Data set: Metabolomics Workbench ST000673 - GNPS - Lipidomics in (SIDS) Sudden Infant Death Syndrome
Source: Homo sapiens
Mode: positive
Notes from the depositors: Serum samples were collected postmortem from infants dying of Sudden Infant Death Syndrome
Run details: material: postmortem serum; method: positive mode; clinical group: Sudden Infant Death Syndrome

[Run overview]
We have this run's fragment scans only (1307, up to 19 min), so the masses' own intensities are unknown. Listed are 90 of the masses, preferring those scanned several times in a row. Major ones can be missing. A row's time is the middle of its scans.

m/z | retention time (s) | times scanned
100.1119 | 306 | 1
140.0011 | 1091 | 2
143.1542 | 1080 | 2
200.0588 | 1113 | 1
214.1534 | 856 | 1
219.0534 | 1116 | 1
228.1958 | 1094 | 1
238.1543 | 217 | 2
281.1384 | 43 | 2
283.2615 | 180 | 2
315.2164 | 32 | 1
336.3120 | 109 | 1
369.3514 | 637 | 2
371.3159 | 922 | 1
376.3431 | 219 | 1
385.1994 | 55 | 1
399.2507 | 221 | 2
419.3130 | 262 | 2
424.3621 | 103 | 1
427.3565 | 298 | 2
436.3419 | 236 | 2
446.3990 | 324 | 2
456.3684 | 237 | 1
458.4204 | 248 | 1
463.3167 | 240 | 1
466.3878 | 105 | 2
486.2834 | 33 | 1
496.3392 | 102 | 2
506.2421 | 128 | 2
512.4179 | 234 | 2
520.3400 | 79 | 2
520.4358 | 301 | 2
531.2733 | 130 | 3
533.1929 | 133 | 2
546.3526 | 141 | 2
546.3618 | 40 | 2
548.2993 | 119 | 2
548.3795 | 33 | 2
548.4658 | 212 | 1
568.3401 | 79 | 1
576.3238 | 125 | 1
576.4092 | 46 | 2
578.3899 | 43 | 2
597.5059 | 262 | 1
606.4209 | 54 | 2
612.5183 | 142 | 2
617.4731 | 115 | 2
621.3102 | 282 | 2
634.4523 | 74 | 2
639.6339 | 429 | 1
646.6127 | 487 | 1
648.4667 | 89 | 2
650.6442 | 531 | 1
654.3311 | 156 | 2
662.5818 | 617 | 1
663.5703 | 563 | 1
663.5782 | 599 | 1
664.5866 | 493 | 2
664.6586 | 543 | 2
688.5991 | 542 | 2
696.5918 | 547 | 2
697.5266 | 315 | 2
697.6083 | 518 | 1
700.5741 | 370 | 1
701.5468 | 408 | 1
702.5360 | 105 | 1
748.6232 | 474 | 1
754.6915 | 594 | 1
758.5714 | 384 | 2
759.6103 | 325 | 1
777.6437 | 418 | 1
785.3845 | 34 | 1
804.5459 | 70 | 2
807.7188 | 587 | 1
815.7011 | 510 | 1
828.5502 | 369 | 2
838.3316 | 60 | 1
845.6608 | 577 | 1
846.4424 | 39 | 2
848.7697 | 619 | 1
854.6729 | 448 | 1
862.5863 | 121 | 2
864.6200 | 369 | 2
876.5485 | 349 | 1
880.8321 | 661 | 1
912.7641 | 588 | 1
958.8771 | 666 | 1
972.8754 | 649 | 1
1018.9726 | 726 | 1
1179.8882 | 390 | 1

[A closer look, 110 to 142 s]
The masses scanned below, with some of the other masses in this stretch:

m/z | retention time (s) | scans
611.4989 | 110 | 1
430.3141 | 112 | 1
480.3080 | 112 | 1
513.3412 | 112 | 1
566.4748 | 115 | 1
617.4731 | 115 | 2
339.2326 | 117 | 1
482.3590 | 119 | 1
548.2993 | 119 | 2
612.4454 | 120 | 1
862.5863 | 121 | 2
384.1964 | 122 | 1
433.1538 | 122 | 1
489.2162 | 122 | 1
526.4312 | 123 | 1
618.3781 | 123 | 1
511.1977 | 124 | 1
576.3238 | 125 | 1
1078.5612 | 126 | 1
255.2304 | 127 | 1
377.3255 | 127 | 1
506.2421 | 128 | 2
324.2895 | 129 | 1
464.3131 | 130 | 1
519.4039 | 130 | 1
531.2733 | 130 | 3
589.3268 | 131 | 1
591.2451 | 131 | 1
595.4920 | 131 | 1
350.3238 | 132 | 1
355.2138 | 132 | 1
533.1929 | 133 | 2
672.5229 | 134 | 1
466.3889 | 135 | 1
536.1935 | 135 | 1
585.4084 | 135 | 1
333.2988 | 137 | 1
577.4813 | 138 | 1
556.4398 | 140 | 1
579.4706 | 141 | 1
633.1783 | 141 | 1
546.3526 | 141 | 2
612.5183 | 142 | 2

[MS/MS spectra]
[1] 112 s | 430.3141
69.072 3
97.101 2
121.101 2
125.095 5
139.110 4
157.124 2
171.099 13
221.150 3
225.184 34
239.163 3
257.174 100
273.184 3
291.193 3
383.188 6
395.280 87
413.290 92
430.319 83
Ranked ion formulas (unconfirmed): C23H44NO6+ 0.57. Top candidate: [M+NH4]+ of C23H40O6. Assuming C23H44NO6+: fragments: 413.290 C23H41O6+, 395.280 C23H39O5+, 257.174 C14H25O4+, 225.184 C14H25O2+, 125.095 C8H13O+. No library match.

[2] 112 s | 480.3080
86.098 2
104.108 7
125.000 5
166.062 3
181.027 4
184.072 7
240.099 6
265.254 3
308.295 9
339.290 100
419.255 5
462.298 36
The ion is C23H47NO7P+. Confidence 1.00. Likely class: Glycerophospholipids.
Peak formulas, by exact mass:
  104.108: C5H14NO+
  125.000: C2H6O4P+
  181.027: C5H10O5P+
  240.099: C8H19NO5P+
  308.295: C20H38NO+
  339.290: C21H39O3+
  419.255: C21H40O6P+ loss of C2H7NO
  462.298: C23H45NO6P+ loss of H2O

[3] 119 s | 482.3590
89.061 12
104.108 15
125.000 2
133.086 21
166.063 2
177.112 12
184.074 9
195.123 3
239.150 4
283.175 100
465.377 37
Best ion formula, uncertain: C24H53NO6P+.

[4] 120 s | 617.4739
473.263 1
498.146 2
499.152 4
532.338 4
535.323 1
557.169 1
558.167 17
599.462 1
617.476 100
Best ion formula, uncertain: C36H66NaO6+. Another ion of the same compound would help confirm this.

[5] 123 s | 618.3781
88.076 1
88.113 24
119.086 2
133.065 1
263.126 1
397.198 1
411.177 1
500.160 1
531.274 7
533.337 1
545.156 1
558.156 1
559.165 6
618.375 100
Small ions: 119.086 C9H11+, 88.076 C4H10NO+. No confident formula. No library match.

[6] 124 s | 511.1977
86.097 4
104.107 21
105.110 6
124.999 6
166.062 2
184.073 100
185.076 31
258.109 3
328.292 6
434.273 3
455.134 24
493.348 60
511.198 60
Mass differences fit C4H8 to 455.134. Small ions: 104.107 C5H14NO+. No confident formula. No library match.

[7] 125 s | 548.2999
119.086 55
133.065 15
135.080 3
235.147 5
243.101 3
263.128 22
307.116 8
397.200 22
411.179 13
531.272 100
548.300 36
C33H42NO6+; most likely C33H38O6 as [M+NH4]+. No structure assigned. Confidence 0.90.
Peak formulas, by exact mass:
  119.086: C9H11+
  133.065: C9H9O+
  235.147: C18H19+
  263.128: C15H19O4+
  307.116: C16H19O6+
  397.200: C24H29O5+
  411.179: C24H27O6+
  531.272: C33H39O6+ loss of NH3
  548.300: precursor

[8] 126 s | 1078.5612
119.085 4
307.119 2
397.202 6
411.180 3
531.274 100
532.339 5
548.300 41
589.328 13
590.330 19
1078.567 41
Best ion formula, uncertain: C66H80NO12+. Another ion of the same compound would help confirm this. Much of the strong signal is not assigned to this ion.

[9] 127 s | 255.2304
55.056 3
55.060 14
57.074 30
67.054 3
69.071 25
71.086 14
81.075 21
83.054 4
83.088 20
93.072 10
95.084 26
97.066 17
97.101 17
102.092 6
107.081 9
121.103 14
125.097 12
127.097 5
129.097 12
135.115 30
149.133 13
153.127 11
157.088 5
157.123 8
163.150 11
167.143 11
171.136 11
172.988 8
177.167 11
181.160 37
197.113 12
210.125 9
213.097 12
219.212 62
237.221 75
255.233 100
The ion is C16H31O2+. A better scan would help confirm this.

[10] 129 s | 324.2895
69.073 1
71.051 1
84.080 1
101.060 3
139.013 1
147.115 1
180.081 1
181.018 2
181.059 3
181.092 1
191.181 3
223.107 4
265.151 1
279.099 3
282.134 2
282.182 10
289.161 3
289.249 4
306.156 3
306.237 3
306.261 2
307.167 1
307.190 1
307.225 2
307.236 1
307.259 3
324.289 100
Best ion formula, uncertain: C20H38NO2+.

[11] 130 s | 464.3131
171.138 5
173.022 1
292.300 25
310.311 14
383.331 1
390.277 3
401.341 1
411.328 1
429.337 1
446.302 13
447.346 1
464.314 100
Likely the lipid LPE O-18:2 (C23H46NO6P, [M+H]+). Confidence 0.86.
Peak formulas, by exact mass:
  171.138: C10H19O2+
  292.300: C20H38N+
  310.311: C20H40NO+
  390.277: C20H41NO4P+ loss of C3H6O2
  446.302: C23H45NO5P+ loss of H2O
  464.314: precursor

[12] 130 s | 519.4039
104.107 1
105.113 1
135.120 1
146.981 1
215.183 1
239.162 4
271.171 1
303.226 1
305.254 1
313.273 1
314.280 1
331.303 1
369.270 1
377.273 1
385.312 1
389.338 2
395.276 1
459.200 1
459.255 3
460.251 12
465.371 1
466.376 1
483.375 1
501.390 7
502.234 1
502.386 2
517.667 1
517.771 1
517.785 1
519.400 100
Mass differences fit 3 H2O to 465.371. Small ions: 105.113 C3H13N4+, 104.107 C5H14NO+. No confident formula. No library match.

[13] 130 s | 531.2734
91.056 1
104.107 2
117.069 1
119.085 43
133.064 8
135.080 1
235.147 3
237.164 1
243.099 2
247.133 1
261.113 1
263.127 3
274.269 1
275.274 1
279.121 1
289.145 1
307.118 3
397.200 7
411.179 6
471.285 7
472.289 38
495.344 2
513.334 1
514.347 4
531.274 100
Best ion formula, uncertain: C33H39O6+. Another ion of the same compound would help confirm this. Confidence 0.75.
Peak formulas, by exact mass:
  119.085: C9H11+
  133.064: C9H9O+
  235.147: C18H19+
  263.127: C15H19O4+
  307.118: C16H19O6+
  397.200: C24H29O5+
  411.179: C24H27O6+
  531.274: precursor

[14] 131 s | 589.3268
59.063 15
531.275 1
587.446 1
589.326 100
Best ion formula, uncertain: C35H45N2O6+. Another ion of the same compound would help confirm this.

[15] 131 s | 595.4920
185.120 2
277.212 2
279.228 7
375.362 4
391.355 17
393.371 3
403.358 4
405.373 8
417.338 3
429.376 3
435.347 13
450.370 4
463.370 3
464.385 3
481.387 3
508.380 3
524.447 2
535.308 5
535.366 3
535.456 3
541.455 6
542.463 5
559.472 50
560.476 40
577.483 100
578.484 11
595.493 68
Best ion formula, uncertain: C36H67O6+. Another ion of the same compound would help confirm this. Confidence 0.50.
Peak formulas, by exact mass:
  405.373: C27H49O2+
  435.347: C27H47O4+
  559.472: C36H63O4+ loss of 2 H2O
  577.483: C36H65O5+ loss of H2O
  595.493: precursor

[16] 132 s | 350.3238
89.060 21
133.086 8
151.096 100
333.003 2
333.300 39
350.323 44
Likely 2-[2-(2-tridecoxyethoxy)ethoxy]ethanol, CCCCCCCCCCCCCOCCOCCOCCO or a close isomer (C19H40O4, [M+NH4]+). Confidence 0.71. Likely class: Organooxygen compounds.
Peak formulas, by exact mass:
  151.096: C6H15O4+
  333.300: C19H41O4+ loss of NH3
  350.323: precursor

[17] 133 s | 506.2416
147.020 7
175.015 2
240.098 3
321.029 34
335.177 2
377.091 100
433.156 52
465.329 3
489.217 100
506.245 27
C23H42NO7P2+; most likely C23H38O7P2 as [M+NH4]+. No structure assigned. Confidence 0.81.
Peak formulas, by exact mass:
  147.020: C5H8O3P+
  321.029: C11H15O7P2+
  377.091: C15H23O7P2+
  433.156: C19H31O7P2+ loss of C4H11N
  489.217: C23H39O7P2+ loss of NH3
  506.245: precursor
Candidates for C23H38O7P2 [M+NH4]+, with the chance of each:
  18% CC(C)(C)c1cc(C(C)(C)C)c(OP2OCC3(CO2)COP(=O)(O)OC3)c(C(C)(C)C)c1 (in silico)
  82% something else

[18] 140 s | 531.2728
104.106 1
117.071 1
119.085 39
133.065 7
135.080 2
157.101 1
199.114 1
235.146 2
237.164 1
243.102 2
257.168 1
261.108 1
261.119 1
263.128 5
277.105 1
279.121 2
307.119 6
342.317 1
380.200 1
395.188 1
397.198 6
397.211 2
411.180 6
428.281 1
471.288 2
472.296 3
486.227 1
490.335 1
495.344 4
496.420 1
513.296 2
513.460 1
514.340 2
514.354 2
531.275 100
Best ion formula, uncertain: C33H39O6+. Another ion of the same compound would help confirm this. Confidence 0.62.
Peak formulas, by exact mass:
  119.085: C9H11+
  133.065: C9H9O+
  135.080: C9H11O+
  243.102: C15H15O3+
  263.128: C15H19O4+
  279.121: C15H19O5+
  307.119: C16H19O6+
  411.180: C24H27O6+
  531.275: precursor

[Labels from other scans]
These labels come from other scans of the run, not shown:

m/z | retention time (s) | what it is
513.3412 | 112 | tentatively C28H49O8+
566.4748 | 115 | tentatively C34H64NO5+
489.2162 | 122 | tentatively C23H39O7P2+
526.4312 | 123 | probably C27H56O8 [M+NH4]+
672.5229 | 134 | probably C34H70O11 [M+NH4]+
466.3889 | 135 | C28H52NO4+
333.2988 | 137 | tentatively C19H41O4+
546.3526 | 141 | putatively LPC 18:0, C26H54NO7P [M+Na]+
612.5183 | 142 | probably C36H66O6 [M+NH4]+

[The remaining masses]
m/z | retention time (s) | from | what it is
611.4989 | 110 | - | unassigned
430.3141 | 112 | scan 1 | unassigned
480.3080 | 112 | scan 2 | C23H47NO7P+
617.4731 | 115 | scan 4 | tentatively C36H66NaO6+
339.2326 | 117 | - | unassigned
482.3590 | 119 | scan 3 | tentatively C24H53NO6P+
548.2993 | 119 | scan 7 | probably C33H38O6 [M+NH4]+
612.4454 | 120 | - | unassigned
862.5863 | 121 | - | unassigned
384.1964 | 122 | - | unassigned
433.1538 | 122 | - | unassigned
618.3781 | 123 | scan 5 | unassigned
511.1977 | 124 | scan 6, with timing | probably [M+Na]+ of the molecule that gives 506.2421 (C23H38O7P2)
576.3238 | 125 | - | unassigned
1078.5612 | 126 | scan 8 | tentatively C66H80NO12+ (the spectrum may be mixed)
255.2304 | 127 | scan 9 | probably C16H31O2+
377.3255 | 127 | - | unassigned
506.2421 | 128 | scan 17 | probably C23H38O7P2 [M+NH4]+
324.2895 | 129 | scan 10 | tentatively C20H38NO2+
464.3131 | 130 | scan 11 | likely LPE O-18:2, C23H46NO6P [M+H]+
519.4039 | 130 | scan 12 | unassigned
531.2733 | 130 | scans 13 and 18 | tentatively C33H39O6+
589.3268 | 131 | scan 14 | tentatively C35H45N2O6+
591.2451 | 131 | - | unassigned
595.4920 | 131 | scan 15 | tentatively C36H67O6+
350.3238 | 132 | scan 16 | likely 2-[2-(2-tridecoxyethoxy)ethoxy]ethanol or an isomer, C19H40O4 [M+NH4]+, usually a lab contaminant
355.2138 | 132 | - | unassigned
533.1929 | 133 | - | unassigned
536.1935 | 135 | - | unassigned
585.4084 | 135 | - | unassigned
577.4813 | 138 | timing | probably [M+H-H2O]+ of the molecule that gives 612.5183 (C36H66O6)
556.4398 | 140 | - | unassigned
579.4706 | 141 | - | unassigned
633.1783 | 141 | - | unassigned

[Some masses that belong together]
- At 128 s, 2 masses probably come from one molecule, C23H38O7P2: 506.2421 [M+NH4]+ and 511.1977 [M+Na]+.
- At 142 s, 2 masses probably come from one molecule, C36H66O6: 612.5183 [M+NH4]+ and 577.4813 [M+H-H2O]+.